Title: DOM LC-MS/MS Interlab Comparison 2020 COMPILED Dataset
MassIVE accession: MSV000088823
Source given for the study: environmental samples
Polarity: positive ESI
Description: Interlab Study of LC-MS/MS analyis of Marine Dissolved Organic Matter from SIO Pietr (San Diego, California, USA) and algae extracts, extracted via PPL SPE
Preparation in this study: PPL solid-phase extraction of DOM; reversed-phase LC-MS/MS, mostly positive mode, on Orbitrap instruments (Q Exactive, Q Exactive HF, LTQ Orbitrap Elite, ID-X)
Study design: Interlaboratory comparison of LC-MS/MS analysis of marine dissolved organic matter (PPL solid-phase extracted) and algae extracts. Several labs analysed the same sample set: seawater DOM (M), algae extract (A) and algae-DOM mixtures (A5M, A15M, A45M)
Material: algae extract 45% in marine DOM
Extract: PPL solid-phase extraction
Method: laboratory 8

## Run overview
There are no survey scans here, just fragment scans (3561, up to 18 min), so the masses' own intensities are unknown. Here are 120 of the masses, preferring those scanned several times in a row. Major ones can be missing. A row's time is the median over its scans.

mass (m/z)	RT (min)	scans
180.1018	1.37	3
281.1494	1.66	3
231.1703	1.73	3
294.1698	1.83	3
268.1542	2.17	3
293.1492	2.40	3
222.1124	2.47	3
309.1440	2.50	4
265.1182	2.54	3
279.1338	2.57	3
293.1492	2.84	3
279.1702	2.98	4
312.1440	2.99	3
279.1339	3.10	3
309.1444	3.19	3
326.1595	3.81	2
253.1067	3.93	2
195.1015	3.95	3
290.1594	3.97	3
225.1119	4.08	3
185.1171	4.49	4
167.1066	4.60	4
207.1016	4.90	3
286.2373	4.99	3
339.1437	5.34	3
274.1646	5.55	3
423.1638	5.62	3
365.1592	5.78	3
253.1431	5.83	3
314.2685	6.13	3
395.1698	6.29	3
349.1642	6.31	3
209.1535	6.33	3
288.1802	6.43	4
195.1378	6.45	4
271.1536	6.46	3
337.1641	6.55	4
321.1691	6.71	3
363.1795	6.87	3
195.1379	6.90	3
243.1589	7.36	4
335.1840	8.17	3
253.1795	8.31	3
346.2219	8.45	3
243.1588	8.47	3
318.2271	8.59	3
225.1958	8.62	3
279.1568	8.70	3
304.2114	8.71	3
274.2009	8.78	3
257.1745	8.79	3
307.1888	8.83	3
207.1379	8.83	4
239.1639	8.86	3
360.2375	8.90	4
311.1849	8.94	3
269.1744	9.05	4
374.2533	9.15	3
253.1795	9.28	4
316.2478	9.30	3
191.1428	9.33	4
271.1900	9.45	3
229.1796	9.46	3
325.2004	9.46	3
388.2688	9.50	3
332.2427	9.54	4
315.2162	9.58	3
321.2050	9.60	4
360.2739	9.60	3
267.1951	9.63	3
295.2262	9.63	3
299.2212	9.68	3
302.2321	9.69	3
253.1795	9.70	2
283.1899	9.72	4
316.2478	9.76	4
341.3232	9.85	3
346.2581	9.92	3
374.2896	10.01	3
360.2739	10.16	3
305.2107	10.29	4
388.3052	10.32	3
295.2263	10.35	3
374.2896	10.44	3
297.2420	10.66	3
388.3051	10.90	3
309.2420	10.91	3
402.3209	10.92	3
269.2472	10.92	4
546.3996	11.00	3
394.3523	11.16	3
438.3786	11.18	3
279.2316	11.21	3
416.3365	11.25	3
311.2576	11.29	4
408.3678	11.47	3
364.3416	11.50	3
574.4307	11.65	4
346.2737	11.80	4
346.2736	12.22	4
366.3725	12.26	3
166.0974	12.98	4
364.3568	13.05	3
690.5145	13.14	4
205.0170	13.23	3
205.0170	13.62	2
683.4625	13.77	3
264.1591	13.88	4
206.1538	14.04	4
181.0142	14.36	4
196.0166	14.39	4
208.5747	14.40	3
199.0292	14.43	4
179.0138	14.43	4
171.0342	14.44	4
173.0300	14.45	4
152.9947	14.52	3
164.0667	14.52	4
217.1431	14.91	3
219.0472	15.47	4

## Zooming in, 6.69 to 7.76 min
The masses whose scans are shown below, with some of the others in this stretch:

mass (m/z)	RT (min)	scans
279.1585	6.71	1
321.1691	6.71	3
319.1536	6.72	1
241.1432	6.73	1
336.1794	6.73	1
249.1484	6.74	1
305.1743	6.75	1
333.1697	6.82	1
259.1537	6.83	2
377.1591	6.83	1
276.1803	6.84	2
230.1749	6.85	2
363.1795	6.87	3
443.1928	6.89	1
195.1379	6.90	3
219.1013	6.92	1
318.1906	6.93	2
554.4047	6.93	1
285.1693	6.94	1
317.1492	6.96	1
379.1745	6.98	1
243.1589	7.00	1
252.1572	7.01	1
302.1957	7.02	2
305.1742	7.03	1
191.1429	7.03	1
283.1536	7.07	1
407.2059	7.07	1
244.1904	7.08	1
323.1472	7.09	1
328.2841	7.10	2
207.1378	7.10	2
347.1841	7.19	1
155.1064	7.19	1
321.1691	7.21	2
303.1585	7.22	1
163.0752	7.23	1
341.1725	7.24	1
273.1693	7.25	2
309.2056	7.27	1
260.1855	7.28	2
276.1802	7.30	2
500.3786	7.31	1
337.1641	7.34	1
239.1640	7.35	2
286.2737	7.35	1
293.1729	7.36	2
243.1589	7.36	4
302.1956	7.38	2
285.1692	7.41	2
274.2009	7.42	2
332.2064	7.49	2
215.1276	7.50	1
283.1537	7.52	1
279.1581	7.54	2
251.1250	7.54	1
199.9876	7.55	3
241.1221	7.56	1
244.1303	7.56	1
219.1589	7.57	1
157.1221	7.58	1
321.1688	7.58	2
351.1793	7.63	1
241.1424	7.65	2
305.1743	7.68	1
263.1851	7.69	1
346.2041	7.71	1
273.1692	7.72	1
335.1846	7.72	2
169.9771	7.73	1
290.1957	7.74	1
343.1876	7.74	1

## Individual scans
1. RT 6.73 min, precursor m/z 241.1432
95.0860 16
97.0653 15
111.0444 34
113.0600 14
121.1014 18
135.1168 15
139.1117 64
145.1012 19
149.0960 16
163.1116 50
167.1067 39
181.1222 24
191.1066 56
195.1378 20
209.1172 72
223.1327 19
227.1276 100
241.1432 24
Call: Composition C13H21O4+; not identified further.
Assigned peaks:
  m/z 95.0860 C7H11+ (C6H10O4 lost)
  m/z 97.0653 C6H9O+ (C7H12O3 lost)
  m/z 111.0444 C6H7O2+ (C7H14O2 lost)
  m/z 113.0600 C6H9O2+ (C7H12O2 lost)
  m/z 121.1014 C9H13+ (C4H8O4 lost)
  m/z 135.1168 C10H15+ (C3H6O4 lost)
  m/z 139.1117 C9H15O+ (C4H6O3 lost)
  m/z 145.1012 C11H13+
  m/z 149.0960 C10H13O+ (C3H8O3 lost)
  m/z 163.1116 C11H15O+ (C2H6O3 lost)
  m/z 167.1067 C10H15O2+ (C3H6O2 lost)
  m/z 181.1222 C11H17O2+ (C2H4O2 lost)
  m/z 191.1066 C12H15O2+
  m/z 195.1378 C12H19O2+ (CH2O2 lost)
  m/z 209.1172 C12H17O3+ (CH4O lost)
  m/z 223.1327 C13H19O3+ (H2O lost)
  m/z 227.1276 C12H19O4+ (CH2 lost)
  m/z 241.1432 C13H21O4+ precursor

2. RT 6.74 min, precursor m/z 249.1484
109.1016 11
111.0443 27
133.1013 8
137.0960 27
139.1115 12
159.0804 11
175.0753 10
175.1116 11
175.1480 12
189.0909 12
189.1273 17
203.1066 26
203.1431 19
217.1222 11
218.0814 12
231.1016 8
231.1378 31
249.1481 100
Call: Composition C15H21O3+; not identified further.
Assigned peaks:
  m/z 109.1016 C8H13+ (C7H8O3 lost)
  m/z 111.0443 C6H7O2+ (C9H14O lost)
  m/z 133.1013 C10H13+ (C5H8O3 lost)
  m/z 137.0960 C9H13O+ (C6H8O2 lost)
  m/z 139.1115 C9H15O+ (C6H6O2 lost)
  m/z 159.0804 C11H11O+ (C4H10O2 lost)
  m/z 175.0753 C11H11O2+ (C4H10O lost)
  m/z 175.1116 C12H15O+ (C3H6O2 lost)
  m/z 175.1480 C13H19+ (C2H2O3 lost)
  m/z 189.0909 C12H13O2+ (C3H8O lost)
  m/z 189.1273 C13H17O+ (C2H4O2 lost)
  m/z 203.1066 C13H15O2+ (C2H6O lost)
  m/z 203.1431 C14H19O+ (CH2O2 lost)
  m/z 217.1222 C14H17O2+ (CH4O lost)
  m/z 231.1378 C15H19O2+ (H2O lost)
  m/z 249.1481 C15H21O3+ precursor

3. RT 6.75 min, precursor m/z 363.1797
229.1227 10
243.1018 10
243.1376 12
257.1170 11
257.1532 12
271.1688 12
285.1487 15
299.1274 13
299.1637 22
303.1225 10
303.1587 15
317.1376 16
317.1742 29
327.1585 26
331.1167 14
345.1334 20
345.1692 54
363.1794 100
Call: Likely formula C20H26O6 ([M+H]+, ion C20H27O6+).
Assigned peaks:
  m/z 229.1227 C15H17O2+ (C5H10O4 lost)
  m/z 243.1018 C15H15O3+ (C5H12O3 lost)
  m/z 243.1376 C16H19O2+ (C4H8O4 lost)
  m/z 257.1170 C16H17O3+ (C4H10O3 lost)
  m/z 257.1532 C17H21O2+ (C3H6O4 lost)
  m/z 271.1688 C18H23O2+ (C2H4O4 lost)
  m/z 285.1487 C18H21O3+ (C2H6O3 lost)
  m/z 299.1274 C18H19O4+
  m/z 299.1637 C19H23O3+ (CH2O2 + H2O lost)
  m/z 303.1225 C17H19O5+ (C3H8O lost)
  m/z 303.1587 C18H23O4+ (C2H4O2 lost)
  m/z 345.1692 C20H25O5+ (H2O lost)
  m/z 363.1794 C20H27O6+ precursor

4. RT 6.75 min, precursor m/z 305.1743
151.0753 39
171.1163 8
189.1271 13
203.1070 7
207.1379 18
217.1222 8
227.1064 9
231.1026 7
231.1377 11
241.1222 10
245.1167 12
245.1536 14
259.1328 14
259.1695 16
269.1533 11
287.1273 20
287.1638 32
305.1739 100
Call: Composition C18H25O4+; not identified further.
Assigned peaks:
  m/z 151.0753 C9H11O2+ (C9H14O2 lost)
  m/z 171.1163 C13H15+ (C5H10O4 lost)
  m/z 189.1271 C13H17O+ (C5H8O3 lost)
  m/z 203.1070 C13H15O2+ (C5H10O2 lost)
  m/z 207.1379 C13H19O2+ (C5H6O2 lost)
  m/z 217.1222 C14H17O2+ (C4H8O2 lost)
  m/z 227.1064 C15H15O2+
  m/z 231.1026 C14H15O3+ (C4H10O lost)
  m/z 231.1377 C15H19O2+ (C3H6O2 lost)
  m/z 241.1222 C16H17O2+
  m/z 245.1167 C15H17O3+ (C3H8O lost)
  m/z 245.1536 C16H21O2+ (C2H4O2 lost)
  m/z 259.1328 C16H19O3+ (C2H6O lost)
  m/z 259.1695 C17H23O2+ (CH2O2 lost)
  m/z 269.1533 C18H21O2+ (2 H2O lost)
  m/z 287.1638 C18H23O3+ (H2O lost)
  m/z 305.1739 C18H25O4+ precursor

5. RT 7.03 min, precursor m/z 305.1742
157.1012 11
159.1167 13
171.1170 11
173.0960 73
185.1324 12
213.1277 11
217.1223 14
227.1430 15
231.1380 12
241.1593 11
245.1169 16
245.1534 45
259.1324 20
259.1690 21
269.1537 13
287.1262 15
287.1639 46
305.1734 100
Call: Composition C18H25O4+; not identified further.
Assigned peaks:
  m/z 157.1012 C12H13+ (C6H12O4 lost)
  m/z 159.1167 C12H15+ (C6H10O4 lost)
  m/z 171.1170 C13H15+ (C5H10O4 lost)
  m/z 173.0960 C12H13O+ (C6H12O3 lost)
  m/z 185.1324 C14H17+ (C4H8O4 lost)
  m/z 213.1277 C15H17O+ (C3H8O3 lost)
  m/z 217.1223 C14H17O2+ (C4H8O2 lost)
  m/z 227.1430 C16H19O+ (C2H6O3 lost)
  m/z 231.1380 C15H19O2+ (C3H6O2 lost)
  m/z 241.1593 C17H21O+ (CH2O2 + H2O lost)
  m/z 245.1169 C15H17O3+ (C3H8O lost)
  m/z 245.1534 C16H21O2+ (C2H4O2 lost)
  m/z 259.1324 C16H19O3+ (C2H6O lost)
  m/z 259.1690 C17H23O2+ (CH2O2 lost)
  m/z 269.1537 C18H21O2+ (2 H2O lost)
  m/z 287.1639 C18H23O3+ (H2O lost)
  m/z 305.1734 C18H25O4+ precursor

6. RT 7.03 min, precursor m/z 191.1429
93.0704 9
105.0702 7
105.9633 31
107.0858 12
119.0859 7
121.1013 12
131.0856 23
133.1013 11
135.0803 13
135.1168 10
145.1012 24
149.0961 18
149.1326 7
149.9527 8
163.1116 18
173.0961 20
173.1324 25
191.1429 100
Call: Composition C13H19O+; not identified further.
Assigned peaks:
  m/z 93.0704 C7H9+ (C6H10O lost)
  m/z 105.0702 C8H9+ (C5H10O lost)
  m/z 107.0858 C8H11+ (C5H8O lost)
  m/z 119.0859 C9H11+ (C4H8O lost)
  m/z 121.1013 C9H13+ (C4H6O lost)
  m/z 131.0856 C10H11+ (C3H8O lost)
  m/z 133.1013 C10H13+ (C3H6O lost)
  m/z 135.0803 C9H11O+ (C4H8 lost)
  m/z 135.1168 C10H15+ (C3H4O lost)
  m/z 145.1012 C11H13+ (C2H6O lost)
  m/z 149.0961 C10H13O+ (C3H6 lost)
  m/z 149.1326 C11H17+ (C2H2O lost)
  m/z 163.1116 C11H15O+ (C2H4 lost)
  m/z 173.1324 C13H17+ (H2O lost)
  m/z 191.1429 C13H19O+ precursor

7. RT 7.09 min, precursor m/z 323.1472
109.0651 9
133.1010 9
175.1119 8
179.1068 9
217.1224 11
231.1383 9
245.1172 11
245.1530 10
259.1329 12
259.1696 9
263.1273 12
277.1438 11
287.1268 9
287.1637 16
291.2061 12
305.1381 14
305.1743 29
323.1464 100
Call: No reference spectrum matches. No confident formula. Losses from the precursor: H2O to 305.1381, 2 H2O to 287.1268, C2H4O2 to 263.1273, CH2O2 + H2O to 259.1329. Small ions: 133.1010 C10H13+, 109.0651 C7H9O+.

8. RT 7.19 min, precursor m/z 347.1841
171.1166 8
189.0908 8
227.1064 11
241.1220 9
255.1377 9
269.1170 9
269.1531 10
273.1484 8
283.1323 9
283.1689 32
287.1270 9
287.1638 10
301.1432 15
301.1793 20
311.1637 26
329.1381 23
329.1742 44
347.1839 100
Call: Best ion formula, uncertain: C20H27O5+.
Assigned peaks:
  m/z 171.1166 C13H15+ (C7H12O5 lost)
  m/z 189.0908 C12H13O2+ (C8H14O3 lost)
  m/z 227.1064 C15H15O2+ (C5H12O3 lost)
  m/z 241.1220 C16H17O2+ (C4H10O3 lost)
  m/z 255.1377 C17H19O2+ (C3H8O3 lost)
  m/z 269.1170 C17H17O3+
  m/z 269.1531 C18H21O2+ (C2H6O3 lost)
  m/z 273.1484 C17H21O3+ (C3H6O2 lost)
  m/z 283.1323 C18H19O3+
  m/z 283.1689 C19H23O2+ (CH2O2 + H2O lost)
  m/z 287.1638 C18H23O3+ (C2H4O2 lost)
  m/z 301.1432 C18H21O4+ (C2H6O lost)
  m/z 301.1793 C19H25O3+ (CH2O2 lost)
  m/z 311.1637 C20H23O3+ (2 H2O lost)
  m/z 347.1839 C20H27O5+ precursor

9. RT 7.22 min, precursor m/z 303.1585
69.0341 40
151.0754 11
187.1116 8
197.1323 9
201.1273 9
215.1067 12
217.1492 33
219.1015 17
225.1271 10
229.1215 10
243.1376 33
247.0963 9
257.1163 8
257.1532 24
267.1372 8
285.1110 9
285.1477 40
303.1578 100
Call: Composition C18H23O4+; not identified further.
Assigned peaks:
  m/z 69.0341 C4H5O+
  m/z 151.0754 C9H11O2+ (C9H12O2 lost)
  m/z 187.1116 C13H15O+ (C5H8O3 lost)
  m/z 197.1323 C15H17+ (C3H6O4 lost)
  m/z 201.1273 C14H17O+ (C4H6O3 lost)
  m/z 215.1067 C14H15O2+ (C4H8O2 lost)
  m/z 219.1015 C13H15O3+ (C5H8O lost)
  m/z 225.1271 C16H17O+ (C2H6O3 lost)
  m/z 243.1376 C16H19O2+ (C2H4O2 lost)
  m/z 247.0963 C14H15O4+ (C4H8 lost)
  m/z 257.1532 C17H21O2+ (CH2O2 lost)
  m/z 303.1578 C18H23O4+ precursor

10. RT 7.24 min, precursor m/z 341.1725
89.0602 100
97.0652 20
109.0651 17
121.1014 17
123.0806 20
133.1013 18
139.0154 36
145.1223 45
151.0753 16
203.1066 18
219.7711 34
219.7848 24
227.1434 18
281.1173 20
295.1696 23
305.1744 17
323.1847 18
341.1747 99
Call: Best ion formula, uncertain: C14H30O7P+. This scan alone may not settle the call.
Assigned peaks:
  m/z 89.0602 C4H9O2+
  m/z 97.0652 C6H9O+
  m/z 109.0651 C7H9O+
  m/z 121.1014 C9H13+
  m/z 123.0806 C8H11O+
  m/z 133.1013 C10H13+
  m/z 139.0154 C3H8O4P+
  m/z 145.1223 C8H17O2+ (C6H13O5P lost)
  m/z 151.0753 C9H11O2+
  m/z 203.1066 C13H15O2+
  m/z 341.1747 C14H30O7P+ precursor

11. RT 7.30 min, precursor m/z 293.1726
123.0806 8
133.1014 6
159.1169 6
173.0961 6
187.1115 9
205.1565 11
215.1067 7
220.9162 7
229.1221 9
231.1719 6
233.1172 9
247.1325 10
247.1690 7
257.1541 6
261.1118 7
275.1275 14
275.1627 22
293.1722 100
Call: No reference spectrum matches. No confident formula. Losses from the precursor: H2O to 275.1627, C2H6O to 247.1325. Small ions: 123.0806 C8H11O+.

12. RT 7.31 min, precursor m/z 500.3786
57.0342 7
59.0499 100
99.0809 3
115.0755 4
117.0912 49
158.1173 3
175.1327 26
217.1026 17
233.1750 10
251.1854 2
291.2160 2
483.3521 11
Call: Likely PPG (8), CC(O)COC(C)COC(C)COC(C)COC(C)COC(C)COC(C)COC(C)CO (C24H50O9, [M+NH4]+).
Possible structures for C24H50O9 [M+NH4]+ (probability):
  PPG (8), CC(O)COC(C)COC(C)COC(C)COC(C)COC(C)COC(C)COC(C)CO: 71%
  CC(O)COC(C)COC(C)COC(C)COCC(C)OCC(C)OCC(C)OCC(C)O: 6%
  something else: 23%
Assigned peaks:
  m/z 57.0342 C3H5O+
  m/z 59.0499 C3H7O+
  m/z 117.0912 C6H13O2+
  m/z 175.1327 C9H19O3+
  m/z 233.1750 C12H25O4+
  m/z 483.3521 C24H51O9+ (NH3 lost)

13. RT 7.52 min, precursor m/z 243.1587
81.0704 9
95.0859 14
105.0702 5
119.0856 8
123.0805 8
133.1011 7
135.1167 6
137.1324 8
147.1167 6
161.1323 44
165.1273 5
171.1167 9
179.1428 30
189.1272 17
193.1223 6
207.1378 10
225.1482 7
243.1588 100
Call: Likely formula C13H22O4 ([M+H]+, ion C13H23O4+).
Assigned peaks:
  m/z 81.0704 C6H9+ (C7H14O4 lost)
  m/z 95.0859 C7H11+ (C6H12O4 lost)
  m/z 105.0702 C8H9+
  m/z 119.0856 C9H11+
  m/z 123.0805 C8H11O+ (C5H12O3 lost)
  m/z 133.1011 C10H13+
  m/z 135.1167 C10H15+ (C3H8O4 lost)
  m/z 137.1324 C10H17+ (C3H6O4 lost)
  m/z 147.1167 C11H15+
  m/z 161.1323 C12H17+
  m/z 165.1273 C11H17O+ (C2H6O3 lost)
  m/z 171.1167 C13H15+
  m/z 179.1428 C12H19O+ (CH2O2 + H2O lost)
  m/z 189.1272 C13H17O+ (3 H2O lost)
  m/z 193.1223 C12H17O2+
  m/z 207.1378 C13H19O2+ (2 H2O lost)
  m/z 225.1482 C13H21O3+ (H2O lost)
  m/z 243.1588 C13H23O4+ precursor

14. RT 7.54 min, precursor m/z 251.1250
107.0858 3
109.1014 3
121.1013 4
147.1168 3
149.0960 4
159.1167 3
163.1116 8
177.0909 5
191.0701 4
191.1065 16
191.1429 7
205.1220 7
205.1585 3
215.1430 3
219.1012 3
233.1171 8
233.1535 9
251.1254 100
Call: Likely formula C12H20O4 ([M+Na]+, ion C12H20NaO4+).
Assigned peaks:
  m/z 107.0858 C8H11+ (C4H9NaO4 lost)
  m/z 109.1014 C8H13+ (C4H7NaO4 lost)
  m/z 121.1013 C9H13+ (C3H7NaO4 lost)
  m/z 147.1168 C11H15+
  m/z 149.0960 C10H13O+
  m/z 159.1167 C12H15+
  m/z 163.1116 C11H15O+
  m/z 177.0909 C11H13O2+
  m/z 191.1065 C12H15O2+
  m/z 251.1254 C12H20NaO4+ precursor

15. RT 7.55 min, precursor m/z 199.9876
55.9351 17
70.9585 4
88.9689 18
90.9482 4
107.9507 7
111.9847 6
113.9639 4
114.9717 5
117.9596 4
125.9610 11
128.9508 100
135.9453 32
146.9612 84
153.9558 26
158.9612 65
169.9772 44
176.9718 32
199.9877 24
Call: Reads as inorganic or metal-containing ion.

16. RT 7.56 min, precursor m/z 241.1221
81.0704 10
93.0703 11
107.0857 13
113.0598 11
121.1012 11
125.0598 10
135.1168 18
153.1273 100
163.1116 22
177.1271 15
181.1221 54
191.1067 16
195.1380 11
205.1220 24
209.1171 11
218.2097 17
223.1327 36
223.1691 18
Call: Best ion formula, uncertain: C16H17O2+.

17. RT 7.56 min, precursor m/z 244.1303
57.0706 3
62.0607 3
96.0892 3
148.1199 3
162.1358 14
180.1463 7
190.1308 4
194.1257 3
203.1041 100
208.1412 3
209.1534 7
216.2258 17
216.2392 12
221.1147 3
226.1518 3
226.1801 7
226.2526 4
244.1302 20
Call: Best ion formula, uncertain: C13H19NNaO2+. Another ion of the same compound would help confirm this.
Assigned peaks:
  m/z 203.1041 C11H16NaO2+ (C2H3N lost)
  m/z 244.1302 C13H19NNaO2+ precursor

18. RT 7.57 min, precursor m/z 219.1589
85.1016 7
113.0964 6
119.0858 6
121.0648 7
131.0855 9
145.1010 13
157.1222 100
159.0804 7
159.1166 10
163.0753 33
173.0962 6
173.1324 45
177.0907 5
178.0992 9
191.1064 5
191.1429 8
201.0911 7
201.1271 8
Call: [M+H]+ of C11H22O4; a weak lead is 2-(2-hydroxyethoxy)ethyl heptanoate, CCCCCCC(=O)OCCOCCO or something close to it.
Possible structures for C11H22O4 [M+H]+ (probability):
  2-(2-hydroxyethoxy)ethyl heptanoate, CCCCCCC(=O)OCCOCCO: 41%
  something else: 59%
Assigned peaks:
  m/z 85.1016 C6H13+ (C5H10O4 lost)
  m/z 113.0964 C7H13O+ (C4H10O3 lost)
  m/z 119.0858 C9H11+
  m/z 121.0648 C8H9O+
  m/z 131.0855 C10H11+
  m/z 157.1222 C9H17O2+ (C2H6O2 lost)

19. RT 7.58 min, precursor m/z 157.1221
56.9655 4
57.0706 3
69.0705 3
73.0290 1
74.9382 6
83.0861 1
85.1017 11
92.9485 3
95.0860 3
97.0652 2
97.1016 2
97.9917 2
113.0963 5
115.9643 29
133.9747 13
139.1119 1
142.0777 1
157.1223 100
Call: Composition C9H17O2+; not identified further. Possibly formed in the source.

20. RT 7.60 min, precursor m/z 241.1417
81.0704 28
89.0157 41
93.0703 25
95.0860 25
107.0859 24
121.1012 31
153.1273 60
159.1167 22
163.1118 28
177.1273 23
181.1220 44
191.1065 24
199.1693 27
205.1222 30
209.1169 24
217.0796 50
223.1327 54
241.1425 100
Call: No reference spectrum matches. No confident formula. Losses from the precursor: H2O to 223.1327, CH4O to 209.1169, 2 H2O to 205.1222, C2H4O2 to 181.1220. Small ions: 163.1118 C11H15O+, 153.1273 C10H17O+, 121.1012 C9H13+.

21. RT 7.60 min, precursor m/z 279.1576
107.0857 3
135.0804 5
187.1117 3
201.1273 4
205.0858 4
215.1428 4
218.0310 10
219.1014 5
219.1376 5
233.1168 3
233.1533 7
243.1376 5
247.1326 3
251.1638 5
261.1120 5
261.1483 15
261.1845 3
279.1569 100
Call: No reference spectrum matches. No confident formula. Losses from the precursor: H2O to 261.1483, CO to 251.1638, CH2O2 to 233.1533, C2H4O2 to 219.1376. Small ions: 135.0804 C9H11O+, 107.0857 C8H11+.

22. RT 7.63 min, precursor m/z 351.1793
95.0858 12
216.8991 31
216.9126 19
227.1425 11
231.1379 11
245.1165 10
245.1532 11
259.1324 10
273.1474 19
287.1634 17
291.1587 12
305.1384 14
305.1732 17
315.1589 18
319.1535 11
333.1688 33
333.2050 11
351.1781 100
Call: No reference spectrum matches. No confident formula. Losses from the precursor: H2O to 333.1688, 2 H2O to 315.1589, C2H6O to 305.1384, CH2O2 + H2O to 287.1634. Small ions: 95.0858 C7H11+.

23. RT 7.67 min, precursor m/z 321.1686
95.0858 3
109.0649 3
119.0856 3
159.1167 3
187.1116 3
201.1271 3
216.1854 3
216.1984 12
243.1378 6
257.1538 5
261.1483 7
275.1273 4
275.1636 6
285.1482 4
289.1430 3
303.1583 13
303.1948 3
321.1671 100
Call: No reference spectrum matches. No confident formula. Losses from the precursor: H2O to 303.1583, CH2O2 to 275.1636, C2H4O2 to 261.1483, CH2O2 + H2O to 257.1538. Small ions: 159.1167 C12H15+, 119.0856 C9H11+, 109.0649 C7H9O+, 95.0858 C7H11+.

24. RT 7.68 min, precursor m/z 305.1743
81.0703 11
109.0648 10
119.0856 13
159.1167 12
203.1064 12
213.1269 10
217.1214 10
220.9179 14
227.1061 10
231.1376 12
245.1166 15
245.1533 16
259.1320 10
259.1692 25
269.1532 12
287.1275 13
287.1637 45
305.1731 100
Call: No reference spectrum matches. Ranked ion formulas (unconfirmed): C18H25O4+, score 0.92. Under C18H25O4+: assigned product ions: 287.1637 C18H23O3+, 269.1532 C18H21O2+, 259.1692 C17H23O2+, 245.1533 C16H21O2+, 231.1376 C15H19O2+, 227.1061 C15H15O2+, 213.1269 C15H17O+, 203.1064 C13H15O2+, 159.1167 C12H15+, 119.0856 C9H11+, 109.0648 C7H9O+, 81.0703 C6H9+. Losses from the precursor: H2O to 287.1637, 2 H2O to 269.1532, CH2O2 to 259.1692, C2H4O2 to 245.1533.

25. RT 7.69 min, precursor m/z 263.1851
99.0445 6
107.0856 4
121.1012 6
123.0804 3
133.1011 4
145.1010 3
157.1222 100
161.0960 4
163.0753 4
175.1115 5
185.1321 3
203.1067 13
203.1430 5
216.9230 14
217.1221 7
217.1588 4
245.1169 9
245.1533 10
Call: Likely 2-[2-(2-hydroxyethoxy)ethoxy]ethyl heptanoate, CCCCCCC(=O)OCCOCCOCCO (C13H26O5, [M+H]+).
Possible structures for C13H26O5 [M+H]+ (probability):
  2-[2-(2-hydroxyethoxy)ethoxy]ethyl heptanoate, CCCCCCC(=O)OCCOCCOCCO: 70%
  something else: 30%
Assigned peaks:
  m/z 99.0445 C5H7O2+
  m/z 121.1012 C9H13+
  m/z 157.1222 C9H17O2+ from *CCOC(=O)CCCCCC
  m/z 175.1115 C12H15O+

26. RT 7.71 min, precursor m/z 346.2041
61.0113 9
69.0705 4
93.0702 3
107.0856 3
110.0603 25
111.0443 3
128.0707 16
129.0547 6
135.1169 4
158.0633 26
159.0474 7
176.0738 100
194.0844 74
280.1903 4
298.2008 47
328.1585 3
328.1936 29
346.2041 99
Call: Best ion formula, uncertain: C17H32NO4S+.
Assigned peaks:
  m/z 61.0113 C2H5S+
  m/z 110.0603 C6H8NO+
  m/z 128.0707 C6H10NO2+
  m/z 129.0547 C6H9O3+
  m/z 135.1169 C10H15+
  m/z 158.0633 C7H12NOS+ (C10H20O3 lost)
  m/z 159.0474 C7H11O2S+ (C10H21NO2 lost)
  m/z 176.0738 C7H14NO2S+ (C10H18O2 lost)
  m/z 194.0844 C7H16NO3S+ (C10H16O lost)
  m/z 298.2008 C16H28NO4+ (CH4S lost)
  m/z 328.1936 C17H30NO3S+ (H2O lost)
  m/z 346.2041 C17H32NO4S+ precursor

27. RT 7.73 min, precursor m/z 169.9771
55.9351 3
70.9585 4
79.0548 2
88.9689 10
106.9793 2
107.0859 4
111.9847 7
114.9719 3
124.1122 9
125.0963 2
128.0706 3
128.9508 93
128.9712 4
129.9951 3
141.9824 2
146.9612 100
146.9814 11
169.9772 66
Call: Reads as inorganic or metal-containing ion.

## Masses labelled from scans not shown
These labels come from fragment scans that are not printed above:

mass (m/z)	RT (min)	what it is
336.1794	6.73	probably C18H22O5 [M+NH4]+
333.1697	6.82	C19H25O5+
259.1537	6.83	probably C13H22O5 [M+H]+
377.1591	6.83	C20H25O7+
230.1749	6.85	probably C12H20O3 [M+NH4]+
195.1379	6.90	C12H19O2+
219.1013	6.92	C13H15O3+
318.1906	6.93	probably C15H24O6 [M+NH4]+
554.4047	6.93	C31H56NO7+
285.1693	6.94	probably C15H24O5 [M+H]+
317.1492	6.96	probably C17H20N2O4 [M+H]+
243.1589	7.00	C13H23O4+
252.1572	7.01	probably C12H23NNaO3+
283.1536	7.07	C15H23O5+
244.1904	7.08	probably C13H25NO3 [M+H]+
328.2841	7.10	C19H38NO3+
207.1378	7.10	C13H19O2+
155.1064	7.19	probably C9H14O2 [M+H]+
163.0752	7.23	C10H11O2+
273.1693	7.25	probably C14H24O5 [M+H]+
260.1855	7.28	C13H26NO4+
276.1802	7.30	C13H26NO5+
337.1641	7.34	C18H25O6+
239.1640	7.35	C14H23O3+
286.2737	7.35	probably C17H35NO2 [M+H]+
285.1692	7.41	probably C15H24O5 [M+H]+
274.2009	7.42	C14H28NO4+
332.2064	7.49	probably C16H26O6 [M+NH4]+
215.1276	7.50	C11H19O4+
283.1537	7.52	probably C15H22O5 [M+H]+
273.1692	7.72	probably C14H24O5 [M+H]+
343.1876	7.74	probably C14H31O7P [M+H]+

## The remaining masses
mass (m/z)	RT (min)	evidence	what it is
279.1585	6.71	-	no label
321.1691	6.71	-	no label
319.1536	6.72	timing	probably [M+H]+ of the molecule that gives 336.1794 (C18H22O5)
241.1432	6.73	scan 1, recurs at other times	C13H21O4+ (perhaps background, or a peak's tail)
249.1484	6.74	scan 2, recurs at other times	C15H21O3+ (perhaps background, or a peak's tail)
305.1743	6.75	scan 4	C18H25O4+
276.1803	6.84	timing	probably [M+NH4]+ of the molecule that gives 259.1537 (C13H22O5)
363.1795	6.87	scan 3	probably C20H26O6 [M+H]+
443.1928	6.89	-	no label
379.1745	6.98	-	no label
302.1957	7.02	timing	probably [M+NH4]+ of the molecule that gives 285.1693 (C15H24O5)
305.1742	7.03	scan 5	C18H25O4+
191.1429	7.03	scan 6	C13H19O+
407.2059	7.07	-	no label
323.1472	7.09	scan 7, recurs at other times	no label (perhaps background, or a peak's tail)
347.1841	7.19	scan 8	tentatively C20H27O5+
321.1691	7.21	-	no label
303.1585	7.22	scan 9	C18H23O4+
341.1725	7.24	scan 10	tentatively C14H30O7P+
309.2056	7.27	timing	probably [2M+H]+ of the molecule that gives 155.1064 (C9H14O2)
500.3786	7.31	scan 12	likely PPG (8), C24H50O9 [M+NH4]+, usually a lab contaminant
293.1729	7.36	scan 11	no label
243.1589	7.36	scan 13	probably C13H22O4 [M+H]+
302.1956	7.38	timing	probably [M+NH4]+ of the molecule that gives 285.1692 (C15H24O5)
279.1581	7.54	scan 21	no label
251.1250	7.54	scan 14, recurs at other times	probably C12H20O4 [M+Na]+ (perhaps background, or a peak's tail)
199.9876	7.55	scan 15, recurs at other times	probably an inorganic or metal-containing ion (perhaps background, or a peak's tail)
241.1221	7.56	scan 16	tentatively C16H17O2+
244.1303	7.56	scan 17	tentatively C13H19NNaO2+
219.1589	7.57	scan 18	tentatively 2-(2-hydroxyethoxy)ethyl heptanoate or an isomer, C11H22O4 [M+H]+, usually a lab contaminant
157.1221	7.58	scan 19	probably C9H17O2+
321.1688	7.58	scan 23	no label
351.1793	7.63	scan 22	no label
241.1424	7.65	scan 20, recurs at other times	no label (perhaps background, or a peak's tail)
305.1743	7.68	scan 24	no label
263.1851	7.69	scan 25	likely 2-[2-(2-hydroxyethoxy)ethoxy]ethyl heptanoate, C13H26O5 [M+H]+, usually a lab contaminant
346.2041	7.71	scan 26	tentatively C17H32NO4S+
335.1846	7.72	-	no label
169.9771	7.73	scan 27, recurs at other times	probably an inorganic or metal-containing ion (perhaps background, or a peak's tail)
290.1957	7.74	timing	probably [M+NH4]+ of the molecule that gives 273.1692 (C14H24O5)

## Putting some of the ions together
- At 6.73 min, 2 masses probably come from one molecule, C18H22O5: 336.1794 [M+NH4]+ and 319.1536 [M+H]+.
- At 6.83 min, 2 masses probably come from one molecule, C13H22O5: 259.1537 [M+H]+ and 276.1803 [M+NH4]+.
- At 6.94 min, 2 masses probably come from one molecule, C15H24O5: 285.1693 [M+H]+ and 302.1957 [M+NH4]+.
- At 7.19 min, 2 masses probably come from one molecule, C9H14O2: 155.1064 [M+H]+ and 309.2056 [2M+H]+.
- At 7.41 min, 2 masses probably come from one molecule, C15H24O5: 285.1692 [M+H]+ and 302.1956 [M+NH4]+.
- At 7.72 min, 2 masses probably come from one molecule, C14H24O5: 273.1692 [M+H]+ and 290.1957 [M+NH4]+.